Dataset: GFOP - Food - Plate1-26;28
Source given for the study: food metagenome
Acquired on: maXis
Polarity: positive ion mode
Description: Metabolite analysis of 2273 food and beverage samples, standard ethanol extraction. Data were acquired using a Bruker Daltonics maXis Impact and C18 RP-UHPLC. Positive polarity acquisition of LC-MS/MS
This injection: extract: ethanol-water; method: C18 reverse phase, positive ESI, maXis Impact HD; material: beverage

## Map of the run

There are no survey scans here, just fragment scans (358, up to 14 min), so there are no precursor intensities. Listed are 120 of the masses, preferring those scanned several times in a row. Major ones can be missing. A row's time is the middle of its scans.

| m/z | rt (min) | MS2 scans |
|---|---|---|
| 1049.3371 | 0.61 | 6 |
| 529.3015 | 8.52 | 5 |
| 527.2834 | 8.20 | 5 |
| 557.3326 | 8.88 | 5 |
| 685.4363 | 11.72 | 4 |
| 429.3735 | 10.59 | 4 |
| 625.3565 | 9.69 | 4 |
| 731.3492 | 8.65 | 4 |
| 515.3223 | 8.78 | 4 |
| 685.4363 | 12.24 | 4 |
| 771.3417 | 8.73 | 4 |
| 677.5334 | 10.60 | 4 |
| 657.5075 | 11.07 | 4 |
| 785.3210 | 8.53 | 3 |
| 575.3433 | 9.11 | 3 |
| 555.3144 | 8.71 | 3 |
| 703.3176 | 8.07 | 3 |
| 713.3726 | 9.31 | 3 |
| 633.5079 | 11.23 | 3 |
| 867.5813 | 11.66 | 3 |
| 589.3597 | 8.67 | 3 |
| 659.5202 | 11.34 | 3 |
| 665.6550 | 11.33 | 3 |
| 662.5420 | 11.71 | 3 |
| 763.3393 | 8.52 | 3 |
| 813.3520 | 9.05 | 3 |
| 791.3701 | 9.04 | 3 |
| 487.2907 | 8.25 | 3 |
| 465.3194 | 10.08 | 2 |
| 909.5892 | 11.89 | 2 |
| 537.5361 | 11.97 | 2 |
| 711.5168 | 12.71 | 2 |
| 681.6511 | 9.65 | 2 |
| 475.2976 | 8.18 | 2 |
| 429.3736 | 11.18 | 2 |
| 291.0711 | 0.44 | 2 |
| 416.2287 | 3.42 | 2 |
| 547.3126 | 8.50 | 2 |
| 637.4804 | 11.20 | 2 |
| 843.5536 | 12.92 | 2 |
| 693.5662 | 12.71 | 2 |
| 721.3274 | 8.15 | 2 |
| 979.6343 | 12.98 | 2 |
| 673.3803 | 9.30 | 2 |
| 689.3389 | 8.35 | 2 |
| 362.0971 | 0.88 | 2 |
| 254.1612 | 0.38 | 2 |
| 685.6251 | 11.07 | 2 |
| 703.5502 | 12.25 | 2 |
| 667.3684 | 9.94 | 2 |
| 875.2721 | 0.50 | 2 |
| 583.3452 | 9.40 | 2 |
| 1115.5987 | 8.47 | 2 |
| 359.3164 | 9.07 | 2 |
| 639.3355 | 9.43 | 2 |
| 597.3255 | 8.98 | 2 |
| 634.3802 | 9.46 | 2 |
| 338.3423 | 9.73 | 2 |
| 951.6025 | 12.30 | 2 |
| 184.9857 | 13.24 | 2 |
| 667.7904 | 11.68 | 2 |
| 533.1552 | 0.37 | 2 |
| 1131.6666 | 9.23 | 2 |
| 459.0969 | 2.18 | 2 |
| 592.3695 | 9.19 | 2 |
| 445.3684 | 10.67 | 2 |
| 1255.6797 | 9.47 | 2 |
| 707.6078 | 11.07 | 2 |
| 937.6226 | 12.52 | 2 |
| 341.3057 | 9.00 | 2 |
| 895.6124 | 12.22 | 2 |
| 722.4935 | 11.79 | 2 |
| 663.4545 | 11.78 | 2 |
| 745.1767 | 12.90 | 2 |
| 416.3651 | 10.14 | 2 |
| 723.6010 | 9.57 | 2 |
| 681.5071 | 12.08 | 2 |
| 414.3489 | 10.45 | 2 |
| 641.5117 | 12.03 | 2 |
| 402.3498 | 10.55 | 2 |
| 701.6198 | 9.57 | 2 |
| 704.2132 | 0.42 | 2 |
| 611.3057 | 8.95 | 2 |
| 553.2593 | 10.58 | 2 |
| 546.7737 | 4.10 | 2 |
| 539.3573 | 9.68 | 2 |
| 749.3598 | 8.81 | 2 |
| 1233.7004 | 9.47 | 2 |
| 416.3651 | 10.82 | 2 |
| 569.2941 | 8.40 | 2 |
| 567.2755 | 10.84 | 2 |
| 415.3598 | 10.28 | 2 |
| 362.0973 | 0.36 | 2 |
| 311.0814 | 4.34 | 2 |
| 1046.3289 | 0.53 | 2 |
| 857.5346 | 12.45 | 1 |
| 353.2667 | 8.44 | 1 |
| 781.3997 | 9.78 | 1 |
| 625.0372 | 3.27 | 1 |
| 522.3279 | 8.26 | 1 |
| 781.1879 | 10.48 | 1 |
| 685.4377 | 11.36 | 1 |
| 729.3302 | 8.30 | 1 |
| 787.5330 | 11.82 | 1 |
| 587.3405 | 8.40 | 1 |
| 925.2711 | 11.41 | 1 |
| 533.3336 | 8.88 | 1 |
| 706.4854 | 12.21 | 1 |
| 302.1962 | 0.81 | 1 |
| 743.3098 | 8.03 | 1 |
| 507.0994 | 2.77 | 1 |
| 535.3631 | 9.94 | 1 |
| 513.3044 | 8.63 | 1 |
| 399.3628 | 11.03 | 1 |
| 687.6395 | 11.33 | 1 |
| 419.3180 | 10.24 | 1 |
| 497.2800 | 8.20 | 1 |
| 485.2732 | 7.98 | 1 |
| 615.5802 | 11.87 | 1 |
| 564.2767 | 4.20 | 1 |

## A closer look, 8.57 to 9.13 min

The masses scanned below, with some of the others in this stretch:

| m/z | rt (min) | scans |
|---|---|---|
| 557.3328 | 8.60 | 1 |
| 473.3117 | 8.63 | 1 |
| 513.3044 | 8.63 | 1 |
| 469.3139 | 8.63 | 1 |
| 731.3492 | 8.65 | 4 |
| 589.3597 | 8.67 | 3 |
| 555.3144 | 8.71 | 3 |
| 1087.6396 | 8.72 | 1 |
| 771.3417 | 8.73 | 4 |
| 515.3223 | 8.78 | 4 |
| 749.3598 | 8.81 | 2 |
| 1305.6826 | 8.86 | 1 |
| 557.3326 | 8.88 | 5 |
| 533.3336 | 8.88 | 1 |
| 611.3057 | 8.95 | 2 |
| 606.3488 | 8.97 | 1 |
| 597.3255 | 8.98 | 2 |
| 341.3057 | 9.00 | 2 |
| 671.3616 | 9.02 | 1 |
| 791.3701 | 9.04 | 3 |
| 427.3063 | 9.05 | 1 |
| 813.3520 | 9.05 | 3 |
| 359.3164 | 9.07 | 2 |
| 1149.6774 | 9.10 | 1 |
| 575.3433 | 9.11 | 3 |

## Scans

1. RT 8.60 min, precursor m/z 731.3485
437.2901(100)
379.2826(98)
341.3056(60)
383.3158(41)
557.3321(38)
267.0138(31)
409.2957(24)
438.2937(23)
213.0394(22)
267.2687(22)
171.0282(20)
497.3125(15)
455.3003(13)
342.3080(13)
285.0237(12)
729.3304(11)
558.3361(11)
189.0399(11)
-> Best ion formula, uncertain: C35H55O16+. Estimated probability 0.65.
Assigned peaks:
  189.0399 = C7H9O6+
  213.0394 = C9H9O6+
  267.0138 = C11H7O8+
  267.2687 = C18H35O+
  285.0237 = C11H9O9+
  341.3056 = C21H41O3+
  383.3158 = C23H43O4+
  409.2957 = C24H41O5+
  437.2901 = C25H41O6+
  455.3003 = C25H43O7+
  497.3125 = C27H45O8+
  557.3321 = C29H49O10+

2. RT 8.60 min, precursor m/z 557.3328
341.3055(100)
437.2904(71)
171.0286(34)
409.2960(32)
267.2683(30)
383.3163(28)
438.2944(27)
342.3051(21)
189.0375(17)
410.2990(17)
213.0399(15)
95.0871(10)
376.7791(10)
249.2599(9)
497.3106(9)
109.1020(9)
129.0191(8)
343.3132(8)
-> Ion C29H49O10+, likely [M+H]+ of C29H48O10; structure open. Estimated probability 0.85.
Assigned peaks:
  109.1020 = C8H13+
  129.0191 = C5H5O4+
  171.0286 = C7H7O5+
  213.0399 = C9H9O6+
  249.2599 = C18H33+
  267.2683 = C18H35O+
  341.3055 = C21H41O3+
  383.3163 = C23H43O4+
  409.2960 = C24H41O5+
  437.2904 = C25H41O6+
  497.3106 = C27H45O8+
Possible structures for C29H50O11 [M+H-H2O]+ (probability):
  CCCCCCCCCCCCCCCCCC(=O)OCC(O)COC(=O)C(OC(C)=O)C(OC(C)=O)C(=O)O: 8%
  CCCCCCCCCCCCCCCCCC(=O)OCC(CO)OC(=O)C(OC(C)=O)C(OC(C)=O)C(=O)O: 4%
  not listed: 88%

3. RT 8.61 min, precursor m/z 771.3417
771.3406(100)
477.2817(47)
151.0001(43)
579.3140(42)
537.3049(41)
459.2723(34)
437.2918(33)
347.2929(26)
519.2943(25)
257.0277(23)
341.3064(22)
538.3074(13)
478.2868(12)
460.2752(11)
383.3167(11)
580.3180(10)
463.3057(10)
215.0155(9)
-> Best ion formula, uncertain: C35H56NaO17+. Estimated probability 0.69.
Assigned peaks:
  151.0001 = C5H4NaO4+
  257.0277 = C8H10NaO8+
  341.3064 = C21H41O3+
  347.2929 = C21H40NaO2+
  459.2723 = C25H40NaO6+
  477.2817 = C25H42NaO7+
  579.3140 = C29H48NaO10+
  771.3406 = precursor

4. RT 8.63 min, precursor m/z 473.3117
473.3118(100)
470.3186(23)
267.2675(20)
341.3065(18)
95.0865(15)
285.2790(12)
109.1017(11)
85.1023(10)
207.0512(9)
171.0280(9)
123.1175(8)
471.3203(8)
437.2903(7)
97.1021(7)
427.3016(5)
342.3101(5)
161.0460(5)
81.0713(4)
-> Best ion formula, uncertain: C26H41N4O4+. This spectrum alone may not be enough to confirm it. Estimated probability 0.62.
Assigned peaks:
  85.1023 = C6H13+
  95.0865 = C7H11+
  97.1021 = C7H13+
  109.1017 = C8H13+
  123.1175 = C9H15+
  161.0460 = C7H5N4O+
  171.0280 = C5H5N3O4+•
  207.0512 = C8H7N4O3+
  285.2790 = C18H37O2+
  437.2903 = C26H37N4O2+
  473.3118 = precursor
Possible structures for C13H20N2O2 [2M+H]+ (probability):
  N-(4-aminobutyl)-3-(4-hydroxyphenyl)propanimidic acid, NCCCCNC(=O)CCc1ccc(O)cc1: 16%
  N-(4-aminobutyl)-3-(2-hydroxyphenyl)propanamide, NCCCCNC(=O)CCc1ccccc1O: 11%
  N-(4-aminobutyl)-3-phenoxypropanamide, NCCCCNC(=O)CCOc1ccccc1: 8%
  NCCCCNCC1COc2ccccc2O1: 3%
  not listed: 62%

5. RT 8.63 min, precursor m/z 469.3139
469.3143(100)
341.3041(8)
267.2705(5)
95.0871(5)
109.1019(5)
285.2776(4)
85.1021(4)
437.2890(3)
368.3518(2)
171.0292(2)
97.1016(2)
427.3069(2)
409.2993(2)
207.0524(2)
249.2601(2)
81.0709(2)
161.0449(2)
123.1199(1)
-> Precursor loses CH4O to 437.2890, C2H2O to 427.3069. Low-mass fragments fit 109.1019 C8H13+, 97.1016 C7H13+, 85.1021 C6H13+, 81.0709 C6H9+. No formula scored well. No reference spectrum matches.

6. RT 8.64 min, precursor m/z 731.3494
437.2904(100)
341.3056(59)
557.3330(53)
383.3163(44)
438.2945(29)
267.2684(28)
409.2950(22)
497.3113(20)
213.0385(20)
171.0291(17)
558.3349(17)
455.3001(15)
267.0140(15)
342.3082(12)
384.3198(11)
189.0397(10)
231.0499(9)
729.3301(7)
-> Best ion formula, uncertain: C35H55O16+. Estimated probability 0.65.
Assigned peaks:
  171.0291 = C7H7O5+
  189.0397 = C7H9O6+
  231.0499 = C9H11O7+
  267.0140 = C11H7O8+
  267.2684 = C18H35O+
  341.3056 = C21H41O3+
  383.3163 = C23H43O4+
  409.2950 = C24H41O5+
  437.2904 = C25H41O6+
  455.3001 = C25H43O7+
  497.3113 = C27H45O8+
  557.3330 = C29H49O10+

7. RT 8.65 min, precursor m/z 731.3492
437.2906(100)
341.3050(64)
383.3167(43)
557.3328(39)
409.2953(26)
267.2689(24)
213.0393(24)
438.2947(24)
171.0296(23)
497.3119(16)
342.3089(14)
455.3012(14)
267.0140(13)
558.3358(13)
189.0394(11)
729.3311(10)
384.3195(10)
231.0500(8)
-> Best ion formula, uncertain: C35H55O16+. Estimated probability 0.65.
Assigned peaks:
  171.0296 = C7H7O5+
  189.0394 = C7H9O6+
  213.0393 = C9H9O6+
  231.0500 = C9H11O7+
  267.0140 = C11H7O8+
  267.2689 = C18H35O+
  341.3050 = C21H41O3+
  383.3167 = C23H43O4+
  409.2953 = C24H41O5+
  437.2906 = C25H41O6+
  455.3012 = C25H43O7+
  497.3119 = C27H45O8+
  557.3328 = C29H49O10+

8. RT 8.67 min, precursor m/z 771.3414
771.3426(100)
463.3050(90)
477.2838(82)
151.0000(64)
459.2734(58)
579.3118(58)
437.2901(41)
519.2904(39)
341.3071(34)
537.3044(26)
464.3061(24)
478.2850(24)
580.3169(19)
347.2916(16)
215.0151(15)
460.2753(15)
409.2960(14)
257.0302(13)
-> Best ion formula, uncertain: C35H56NaO17+. Estimated probability 0.69.
Assigned peaks:
  151.0000 = C5H4NaO4+
  257.0302 = C10H9O8+
  341.3071 = C21H41O3+
  347.2916 = C21H40NaO2+
  771.3426 = precursor

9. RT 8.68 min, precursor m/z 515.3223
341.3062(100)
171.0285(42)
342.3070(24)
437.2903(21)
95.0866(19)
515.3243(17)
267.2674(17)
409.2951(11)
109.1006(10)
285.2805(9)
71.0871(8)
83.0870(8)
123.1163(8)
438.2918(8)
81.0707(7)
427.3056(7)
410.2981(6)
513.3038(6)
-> Best ion formula, uncertain: C27H47O9+. Estimated probability 0.67.
Assigned peaks:
  81.0707 = C6H9+
  95.0866 = C7H11+
  109.1006 = C8H13+
  123.1163 = C9H15+
  171.0285 = C7H7O5+
  285.2805 = C18H37O2+
  341.3062 = C21H41O3+
  409.2951 = C24H41O5+
  427.3056 = C24H43O6+
  437.2903 = C25H41O6+
  515.3243 = precursor

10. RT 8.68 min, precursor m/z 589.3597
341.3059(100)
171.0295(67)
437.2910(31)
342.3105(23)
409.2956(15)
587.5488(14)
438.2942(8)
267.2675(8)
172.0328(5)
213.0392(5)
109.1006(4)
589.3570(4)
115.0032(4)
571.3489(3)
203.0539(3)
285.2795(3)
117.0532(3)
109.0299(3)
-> Precursor loses C6H12O6 to 409.2956. Ranked ion formulas (unconfirmed): C31H49N4O7+ 0.14. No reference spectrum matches.

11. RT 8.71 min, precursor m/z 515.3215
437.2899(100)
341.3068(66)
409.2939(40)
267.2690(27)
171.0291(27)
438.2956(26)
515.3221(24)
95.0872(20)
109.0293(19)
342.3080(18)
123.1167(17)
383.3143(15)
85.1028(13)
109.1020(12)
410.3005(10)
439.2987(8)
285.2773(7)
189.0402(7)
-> Best ion formula, uncertain: C27H47O9+. Estimated probability 0.67.
Assigned peaks:
  109.0293 = C6H5O2+
  109.1020 = C8H13+
  123.1167 = C9H15+
  171.0291 = C7H7O5+
  189.0402 = C7H9O6+
  267.2690 = C18H35O+
  341.3068 = C21H41O3+
  409.2939 = C24H41O5+
  437.2899 = C25H41O6+
  515.3221 = precursor

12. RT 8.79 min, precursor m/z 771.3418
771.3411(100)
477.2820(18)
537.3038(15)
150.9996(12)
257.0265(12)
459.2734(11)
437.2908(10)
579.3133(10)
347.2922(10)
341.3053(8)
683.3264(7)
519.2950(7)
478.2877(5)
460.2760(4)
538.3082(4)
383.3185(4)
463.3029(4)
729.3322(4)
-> Best ion formula, uncertain: C35H56NaO17+. Estimated probability 0.69.
Assigned peaks:
  257.0265 = C8H10NaO8+
  341.3053 = C21H41O3+
  347.2922 = C21H40NaO2+
  383.3185 = C23H43O4+
  463.3029 = C25H44NaO6+
  477.2820 = C25H42NaO7+
  537.3038 = C27H46NaO9+
  579.3133 = C29H48NaO10+
  729.3322 = C33H54NaO16+
  771.3411 = precursor

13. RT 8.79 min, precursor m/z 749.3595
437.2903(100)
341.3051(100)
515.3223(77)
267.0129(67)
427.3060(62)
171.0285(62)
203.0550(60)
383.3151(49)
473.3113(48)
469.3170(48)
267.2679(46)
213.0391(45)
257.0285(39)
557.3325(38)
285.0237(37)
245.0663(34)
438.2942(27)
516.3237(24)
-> Ranked ion formulas (unconfirmed): C35H57O17+ 0.55. Top candidate: [M+H]+ of C35H56O17. Under C35H57O17+: assigned product ions: 557.3325 C29H49O10+, 515.3223 C27H47O9+, 473.3113 C25H45O8+, 469.3170 C26H45O7+, 437.2903 C25H41O6+, 427.3060 C24H43O6+, 383.3151 C23H43O4+, 341.3051 C21H41O3+, 285.0237 C11H9O9+, 267.2679 C18H35O+, 267.0129 C11H7O8+, 257.0285 C10H9O8+, 245.0663 C10H13O7+, 213.0391 C9H9O6+, 203.0550 C8H11O6+, 171.0285 C7H7O5+. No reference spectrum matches.

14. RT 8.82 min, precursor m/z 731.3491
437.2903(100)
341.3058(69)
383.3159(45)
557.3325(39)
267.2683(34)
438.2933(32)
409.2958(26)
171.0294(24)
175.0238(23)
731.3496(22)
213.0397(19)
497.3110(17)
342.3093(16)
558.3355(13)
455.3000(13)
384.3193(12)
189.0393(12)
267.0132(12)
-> Best ion formula, uncertain: C35H55O16+. Estimated probability 0.65.
Assigned peaks:
  171.0294 = C7H7O5+
  175.0238 = C6H7O6+
  189.0393 = C7H9O6+
  213.0397 = C9H9O6+
  267.0132 = C11H7O8+
  267.2683 = C18H35O+
  341.3058 = C21H41O3+
  383.3159 = C23H43O4+
  409.2958 = C24H41O5+
  437.2903 = C25H41O6+
  455.3000 = C25H43O7+
  497.3110 = C27H45O8+
  557.3325 = C29H49O10+
  731.3496 = precursor

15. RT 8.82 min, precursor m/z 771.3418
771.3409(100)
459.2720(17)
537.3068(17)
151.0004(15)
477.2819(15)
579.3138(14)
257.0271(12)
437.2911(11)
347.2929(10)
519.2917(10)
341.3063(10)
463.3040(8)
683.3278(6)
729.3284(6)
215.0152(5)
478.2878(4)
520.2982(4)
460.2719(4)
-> Best ion formula, uncertain: C35H56NaO17+. Estimated probability 0.69.
Assigned peaks:
  151.0004 = C5H4NaO4+
  257.0271 = C8H10NaO8+
  341.3063 = C21H41O3+
  347.2929 = C21H40NaO2+
  459.2720 = C25H40NaO6+
  463.3040 = C25H44NaO6+
  477.2819 = C25H42NaO7+
  519.2917 = C27H44NaO8+
  579.3138 = C29H48NaO10+
  729.3284 = C33H54NaO16+
  771.3409 = precursor

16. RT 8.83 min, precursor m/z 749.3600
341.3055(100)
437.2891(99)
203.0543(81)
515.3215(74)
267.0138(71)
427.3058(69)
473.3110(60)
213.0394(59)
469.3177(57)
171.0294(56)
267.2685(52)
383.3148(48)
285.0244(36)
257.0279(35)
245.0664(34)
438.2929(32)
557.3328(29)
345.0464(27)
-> No formula scored well. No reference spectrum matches.

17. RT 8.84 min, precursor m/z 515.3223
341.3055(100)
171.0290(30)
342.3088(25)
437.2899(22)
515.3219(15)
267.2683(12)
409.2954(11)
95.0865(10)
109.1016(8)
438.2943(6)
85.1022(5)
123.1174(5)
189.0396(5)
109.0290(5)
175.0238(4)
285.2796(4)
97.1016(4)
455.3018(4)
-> Best ion formula, uncertain: C27H47O9+. Estimated probability 0.67.
Assigned peaks:
  85.1022 = C6H13+
  95.0865 = C7H11+
  109.0290 = C6H5O2+
  109.1016 = C8H13+
  123.1174 = C9H15+
  171.0290 = C7H7O5+
  175.0238 = C6H7O6+
  189.0396 = C7H9O6+
  267.2683 = C18H35O+
  285.2796 = C18H37O2+
  341.3055 = C21H41O3+
  409.2954 = C24H41O5+
  437.2899 = C25H41O6+
  515.3219 = precursor

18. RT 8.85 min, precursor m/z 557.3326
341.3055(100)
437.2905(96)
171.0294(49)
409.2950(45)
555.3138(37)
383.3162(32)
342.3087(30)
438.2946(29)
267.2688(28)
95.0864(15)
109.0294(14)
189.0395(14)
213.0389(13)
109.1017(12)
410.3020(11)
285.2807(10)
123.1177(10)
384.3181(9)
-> Ion C29H49O10+, likely [M+H]+ of C29H48O10; structure open. Estimated probability 0.85.
Assigned peaks:
  95.0864 = C7H11+
  109.0294 = C6H5O2+
  109.1017 = C8H13+
  123.1177 = C9H15+
  171.0294 = C7H7O5+
  189.0395 = C7H9O6+
  213.0389 = C9H9O6+
  267.2688 = C18H35O+
  285.2807 = C18H37O2+
  341.3055 = C21H41O3+
  383.3162 = C23H43O4+
  409.2950 = C24H41O5+
  410.3020 = C24H42O5+•
  437.2905 = C25H41O6+
Possible structures for C29H50O11 [M+H-H2O]+ (probability):
  CCCCCCCCCCCCCCCCCC(=O)OCC(O)COC(=O)C(OC(C)=O)C(OC(C)=O)C(=O)O: 8%
  CCCCCCCCCCCCCCCCCC(=O)OCC(CO)OC(=O)C(OC(C)=O)C(OC(C)=O)C(=O)O: 4%
  not listed: 88%

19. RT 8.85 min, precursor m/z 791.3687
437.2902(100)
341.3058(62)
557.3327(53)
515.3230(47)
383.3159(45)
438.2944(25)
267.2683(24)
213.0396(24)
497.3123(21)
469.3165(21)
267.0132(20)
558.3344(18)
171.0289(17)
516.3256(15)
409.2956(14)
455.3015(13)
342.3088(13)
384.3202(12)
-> Tentatively CCCCCCCCCCCCCCCCCC(=O)OCC(COC(=O)C(OC(C)=O)C(OC(C)=O)C(=O)O)OC(=O)C(OC(C)=O)C(OC(C)=O)C(=O)O or a related isomer (C37H58O18, [M+H]+). Estimated probability 0.55. Likely class: Carboxylic acids and derivatives.
Assigned peaks:
  171.0289 = C7H7O5+
  213.0396 = C9H9O6+
  267.0132 = C11H7O8+
  267.2683 = C18H35O+
  341.3058 = C21H41O3+
  383.3159 = C23H43O4+
  409.2956 = C24H41O5+
  437.2902 = C25H41O6+
  455.3015 = C25H43O7+
  469.3165 = C26H45O7+
  497.3123 = C27H45O8+
  515.3230 = C27H47O9+
  557.3327 = C29H49O10+

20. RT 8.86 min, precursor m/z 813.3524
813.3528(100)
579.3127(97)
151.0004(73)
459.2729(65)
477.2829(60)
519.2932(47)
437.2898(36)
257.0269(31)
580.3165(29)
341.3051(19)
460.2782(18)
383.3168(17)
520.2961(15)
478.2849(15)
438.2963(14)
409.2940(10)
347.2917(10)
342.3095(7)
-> Appears at about the same time as scan 19, and together they fit one molecule, C37H58O18, as [M+H]+ there and [M+Na]+ here. Tentatively CCCCCCCCCCCCCCCCCC(=O)OCC(COC(=O)C(OC(C)=O)C(OC(C)=O)C(=O)O)OC(=O)C(OC(C)=O)C(OC(C)=O)C(=O)O or a related isomer (C37H58O18, [M+Na]+). Estimated probability 0.56.
Assigned peaks:
  151.0004 = C5H4NaO4+
  257.0269 = C8H10NaO8+
  341.3051 = C21H41O3+
  347.2917 = C21H40NaO2+
  477.2829 = C25H42NaO7+
  519.2932 = C27H44NaO8+
  579.3127 = C29H48NaO10+
  813.3528 = precursor

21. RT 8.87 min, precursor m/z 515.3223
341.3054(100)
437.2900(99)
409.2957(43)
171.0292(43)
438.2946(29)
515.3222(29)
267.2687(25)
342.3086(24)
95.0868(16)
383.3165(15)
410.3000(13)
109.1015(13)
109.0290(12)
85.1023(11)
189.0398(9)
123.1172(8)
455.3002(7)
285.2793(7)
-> Best ion formula, uncertain: C27H47O9+. Estimated probability 0.67.
Assigned peaks:
  85.1023 = C6H13+
  95.0868 = C7H11+
  109.0290 = C6H5O2+
  109.1015 = C8H13+
  123.1172 = C9H15+
  171.0292 = C7H7O5+
  189.0398 = C7H9O6+
  267.2687 = C18H35O+
  285.2793 = C18H37O2+
  341.3054 = C21H41O3+
  383.3165 = C23H43O4+
  409.2957 = C24H41O5+
  437.2900 = C25H41O6+
  455.3002 = C25H43O7+
  515.3222 = precursor

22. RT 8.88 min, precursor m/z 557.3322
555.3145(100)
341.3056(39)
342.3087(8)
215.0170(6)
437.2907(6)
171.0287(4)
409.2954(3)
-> Best ion formula, uncertain: C29H49O10+. This scan alone may not settle the call.

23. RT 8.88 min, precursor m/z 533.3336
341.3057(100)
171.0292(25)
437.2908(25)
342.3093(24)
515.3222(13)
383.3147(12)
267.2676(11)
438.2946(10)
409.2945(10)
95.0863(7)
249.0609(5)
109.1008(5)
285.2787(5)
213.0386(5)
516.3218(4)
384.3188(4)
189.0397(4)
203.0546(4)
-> Best ion formula, uncertain: C27H49O10+. Estimated probability 0.81.
Assigned peaks:
  95.0863 = C7H11+
  109.1008 = C8H13+
  171.0292 = C7H7O5+
  189.0397 = C7H9O6+
  249.0609 = C9H13O8+
  267.2676 = C18H35O+
  285.2787 = C18H37O2+
  341.3057 = C21H41O3+
  383.3147 = C23H43O4+
  409.2945 = C24H41O5+
  437.2908 = C25H41O6+
  515.3222 = C27H47O9+
Possible structures for C27H48O10 [M+H]+ (probability):
  CCCCCCCCCCCCCCCCCC(=O)OCC(O)COC(=O)CC(O)(CC(=O)O)C(=O)O: 21%
  CCCCCCCCCCCCCCCCCC(=O)OCC(CO)OC(=O)CC(O)(CC(=O)O)C(=O)O: 12%
  CCCCCCCCCCCCCCCCCC(=O)OCC(O)COC(=O)CC(O)(COC=O)C(=O)O: 8%
  CCCCCCCCCCCCCCCCCC(=O)OCC(O)COC(=O)C(O)(CC(=O)O)CC(=O)O: 5%
  CCCCCCCCCCCCCCCCCC(=O)OCC(O)COC(=O)CC(O)(CC(=O)O)OC=O: 4%
  not listed: 50%

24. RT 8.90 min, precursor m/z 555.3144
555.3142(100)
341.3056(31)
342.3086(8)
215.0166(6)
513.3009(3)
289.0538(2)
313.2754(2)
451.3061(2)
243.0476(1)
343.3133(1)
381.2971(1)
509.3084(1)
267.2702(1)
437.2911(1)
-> Best ion formula, uncertain: C27H48NaO10+. Another ion of the same compound would help confirm this. Estimated probability 0.79.
Assigned peaks:
  215.0166 = C6H8NaO7+
  243.0476 = C8H12NaO7+
  289.0538 = C9H14NaO9+
  313.2754 = C19H37O3+
  341.3056 = C21H41O3+
  381.2971 = C21H42NaO4+
  555.3142 = precursor

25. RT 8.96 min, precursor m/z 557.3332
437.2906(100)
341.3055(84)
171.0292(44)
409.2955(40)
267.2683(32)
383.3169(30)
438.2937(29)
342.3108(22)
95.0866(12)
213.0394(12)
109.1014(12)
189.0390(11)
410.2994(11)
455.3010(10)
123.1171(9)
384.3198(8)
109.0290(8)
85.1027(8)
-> Ion C29H49O10+, likely [M+H]+ of C29H48O10; structure open. Estimated probability 0.85.
Assigned peaks:
  95.0866 = C7H11+
  109.0290 = C6H5O2+
  109.1014 = C8H13+
  123.1171 = C9H15+
  171.0292 = C7H7O5+
  189.0390 = C7H9O6+
  213.0394 = C9H9O6+
  267.2683 = C18H35O+
  341.3055 = C21H41O3+
  383.3169 = C23H43O4+
  409.2955 = C24H41O5+
  437.2906 = C25H41O6+
  455.3010 = C25H43O7+
Possible structures for C29H50O11 [M+H-H2O]+ (probability):
  CCCCCCCCCCCCCCCCCC(=O)OCC(O)COC(=O)C(OC(C)=O)C(OC(C)=O)C(=O)O: 8%
  CCCCCCCCCCCCCCCCCC(=O)OCC(CO)OC(=O)C(OC(C)=O)C(OC(C)=O)C(=O)O: 4%
  not listed: 88%

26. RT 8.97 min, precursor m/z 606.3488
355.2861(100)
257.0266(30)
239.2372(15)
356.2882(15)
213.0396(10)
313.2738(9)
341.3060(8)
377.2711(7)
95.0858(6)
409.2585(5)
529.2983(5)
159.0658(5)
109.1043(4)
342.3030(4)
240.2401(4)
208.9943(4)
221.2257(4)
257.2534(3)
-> Ion C29H52NO12+, likely [M+NH4]+ of C29H48O12; structure open. Estimated probability 0.84. Likely class: Carboxylic acids and derivatives. Another ion of the same compound would help confirm this.
Assigned peaks:
  95.0858 = C7H11+
  159.0658 = C7H11O4+
  213.0396 = C9H9O6+
  239.2372 = C16H31O+
  313.2738 = C19H37O3+
  341.3060 = C21H41O3+
  342.3030 = C20H40NO3+
  355.2861 = C21H39O4+
  377.2711 = C23H37O4+
  409.2585 = C23H37O6+

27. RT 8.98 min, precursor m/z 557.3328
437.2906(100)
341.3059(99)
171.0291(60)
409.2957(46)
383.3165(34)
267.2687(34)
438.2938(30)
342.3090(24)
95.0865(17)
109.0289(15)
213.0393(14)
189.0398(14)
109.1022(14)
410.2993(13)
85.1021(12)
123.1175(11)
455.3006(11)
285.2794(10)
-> Ion C29H49O10+, likely [M+H]+ of C29H48O10; structure open. Estimated probability 0.85.
Assigned peaks:
  85.1021 = C6H13+
  95.0865 = C7H11+
  109.0289 = C6H5O2+
  109.1022 = C8H13+
  123.1175 = C9H15+
  171.0291 = C7H7O5+
  189.0398 = C7H9O6+
  213.0393 = C9H9O6+
  267.2687 = C18H35O+
  285.2794 = C18H37O2+
  341.3059 = C21H41O3+
  383.3165 = C23H43O4+
  409.2957 = C24H41O5+
  437.2906 = C25H41O6+
  455.3006 = C25H43O7+
Possible structures for C29H50O11 [M+H-H2O]+ (probability):
  CCCCCCCCCCCCCCCCCC(=O)OCC(O)COC(=O)C(OC(C)=O)C(OC(C)=O)C(=O)O: 8%
  CCCCCCCCCCCCCCCCCC(=O)OCC(CO)OC(=O)C(OC(C)=O)C(OC(C)=O)C(=O)O: 4%
  not listed: 88%

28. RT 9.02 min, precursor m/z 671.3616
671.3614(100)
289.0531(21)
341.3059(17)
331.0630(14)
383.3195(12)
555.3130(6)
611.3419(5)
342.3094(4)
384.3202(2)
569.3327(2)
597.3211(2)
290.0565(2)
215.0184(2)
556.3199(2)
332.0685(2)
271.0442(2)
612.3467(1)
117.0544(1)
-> Precursor loses C2H4O2 to 611.3419. Low-mass fragments fit 117.0544 C5H9O3+. No formula scored well. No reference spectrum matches.

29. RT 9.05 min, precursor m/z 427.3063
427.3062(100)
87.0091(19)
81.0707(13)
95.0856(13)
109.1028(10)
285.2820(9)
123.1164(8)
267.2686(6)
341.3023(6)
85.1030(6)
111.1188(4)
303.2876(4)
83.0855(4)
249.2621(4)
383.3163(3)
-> Best ion formula, uncertain: C24H43O6+. This spectrum alone may not be enough to confirm it. Estimated probability 0.57.
Assigned peaks:
  81.0707 = C6H9+
  83.0855 = C6H11+
  87.0091 = C3H3O3+
  95.0856 = C7H11+
  123.1164 = C9H15+
  267.2686 = C18H35O+
  383.3163 = C23H43O4+
  427.3062 = precursor

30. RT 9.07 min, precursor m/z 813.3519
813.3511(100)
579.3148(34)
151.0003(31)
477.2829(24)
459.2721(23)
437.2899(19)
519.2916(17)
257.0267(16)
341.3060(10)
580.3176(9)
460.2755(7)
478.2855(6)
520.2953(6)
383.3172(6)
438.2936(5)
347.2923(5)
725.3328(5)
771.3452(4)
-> This mass peaks at the same time as that of scan 19, and the two masses fit one molecule, C37H58O18, as [M+H]+ there and [M+Na]+ here. Tentatively CCCCCCCCCCCCCCCCCC(=O)OCC(COC(=O)C(OC(C)=O)C(OC(C)=O)C(=O)O)OC(=O)C(OC(C)=O)C(OC(C)=O)C(=O)O or a related isomer (C37H58O18, [M+Na]+). Estimated probability 0.56.
Assigned peaks:
  151.0003 = C5H4NaO4+
  257.0267 = C8H10NaO8+
  341.3060 = C21H41O3+
  347.2923 = C21H40NaO2+
  459.2721 = C25H40NaO6+
  477.2829 = C25H42NaO7+
  519.2916 = C27H44NaO8+
  813.3511 = precursor

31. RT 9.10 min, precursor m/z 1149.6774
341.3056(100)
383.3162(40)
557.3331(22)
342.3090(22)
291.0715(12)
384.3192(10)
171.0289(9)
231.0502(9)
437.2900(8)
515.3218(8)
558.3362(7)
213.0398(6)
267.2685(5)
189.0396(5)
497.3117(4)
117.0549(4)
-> Best ion formula, uncertain: C58H101O22+. Estimated probability 0.54.
Assigned peaks:
  117.0549 = C5H9O3+
  171.0289 = C7H7O5+
  189.0396 = C7H9O6+
  213.0398 = C9H9O6+
  231.0502 = C9H11O7+
  267.2685 = C18H35O+
  291.0715 = C11H15O9+
  341.3056 = C21H41O3+
  383.3162 = C23H43O4+
  437.2900 = C25H41O6+
  497.3117 = C27H45O8+
  515.3218 = C27H47O9+
Possible structures for C29H50O11 [2M+H]+ (probability):
  CCCCCCCCCCCCCCCCCC(=O)OCC(CO)OC(=O)C(OC(C)=O)C(OC(C)=O)C(=O)O: 9%
  CCCCCCCCCCCCCCCCCC(=O)OCC(COC(=O)CC(O)(CC(=O)O)C(=O)O)OC(C)=O (in silico): 3%
  not listed: 88%

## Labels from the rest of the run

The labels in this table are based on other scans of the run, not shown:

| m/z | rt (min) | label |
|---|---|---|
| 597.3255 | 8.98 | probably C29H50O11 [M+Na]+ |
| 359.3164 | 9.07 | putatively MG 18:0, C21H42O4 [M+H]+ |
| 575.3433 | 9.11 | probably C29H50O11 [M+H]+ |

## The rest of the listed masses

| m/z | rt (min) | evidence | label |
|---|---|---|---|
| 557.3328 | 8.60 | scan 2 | probably C29H48O10 [M+H]+ |
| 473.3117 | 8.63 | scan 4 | tentatively C26H41N4O4+ |
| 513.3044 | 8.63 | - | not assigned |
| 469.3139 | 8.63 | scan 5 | not assigned |
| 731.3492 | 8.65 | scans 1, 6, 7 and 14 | tentatively C35H55O16+ |
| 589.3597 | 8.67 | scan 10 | not assigned |
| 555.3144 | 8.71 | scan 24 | tentatively C27H48NaO10+ |
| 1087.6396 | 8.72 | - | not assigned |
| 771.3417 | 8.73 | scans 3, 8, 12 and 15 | tentatively C35H56NaO17+ |
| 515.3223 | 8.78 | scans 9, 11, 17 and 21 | tentatively C27H47O9+ |
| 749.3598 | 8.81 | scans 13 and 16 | not assigned |
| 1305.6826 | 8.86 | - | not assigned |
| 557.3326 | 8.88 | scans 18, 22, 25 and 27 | probably C29H48O10 [M+H]+ |
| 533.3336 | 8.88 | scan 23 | tentatively C27H49O10+ |
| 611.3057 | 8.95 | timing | probably [M+Na]+ of the molecule that gives 606.3488 (C29H48O12) |
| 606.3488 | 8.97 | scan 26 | probably C29H48O12 [M+NH4]+ |
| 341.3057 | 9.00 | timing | probably [M+H-H2O]+ of the molecule that gives 359.3164 (putatively MG 18:0) |
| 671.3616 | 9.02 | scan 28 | not assigned |
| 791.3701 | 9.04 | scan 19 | tentatively CCCCCCCCCCCCCCCCCC(=O)OCC(COC(=O)C(OC(C)=O)C(OC(C)=O)C(=O)O)OC(=O)C(OC(C)=O)C(OC(C)=O)C(=O)O or an isomer, C37H58O18 [M+H]+ |
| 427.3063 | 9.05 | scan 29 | tentatively C24H43O6+ |
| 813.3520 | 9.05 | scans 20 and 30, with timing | probably [M+Na]+ of the molecule that gives 791.3701 (C37H58O18) |
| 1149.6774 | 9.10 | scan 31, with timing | probably [2M+H]+ of the molecule that gives 575.3433 (C29H50O11) |

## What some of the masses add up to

- At 8.97 min, 2 masses probably come from one molecule, C29H48O12: 606.3488 [M+NH4]+ and 611.3057 [M+Na]+.
- At 9.04 min, 2 masses probably come from one molecule, tentatively CCCCCCCCCCCCCCCCCC(=O)OCC(COC(=O)C(OC(C)=O)C(OC(C)=O)C(=O)O)OC(=O)C(OC(C)=O)C(OC(C)=O)C(=O)O or an isomer (C37H58O18): 791.3701 [M+H]+ and 813.3520 [M+Na]+.
- At 9.07 min, 2 masses probably come from one molecule, putatively MG 18:0 (C21H42O4): 359.3164 [M+H]+ and 341.3057 [M+H-H2O]+.
- At 9.11 min, 2 masses probably come from one molecule, C29H50O11: 575.3433 [M+H]+ and 1149.6774 [2M+H]+.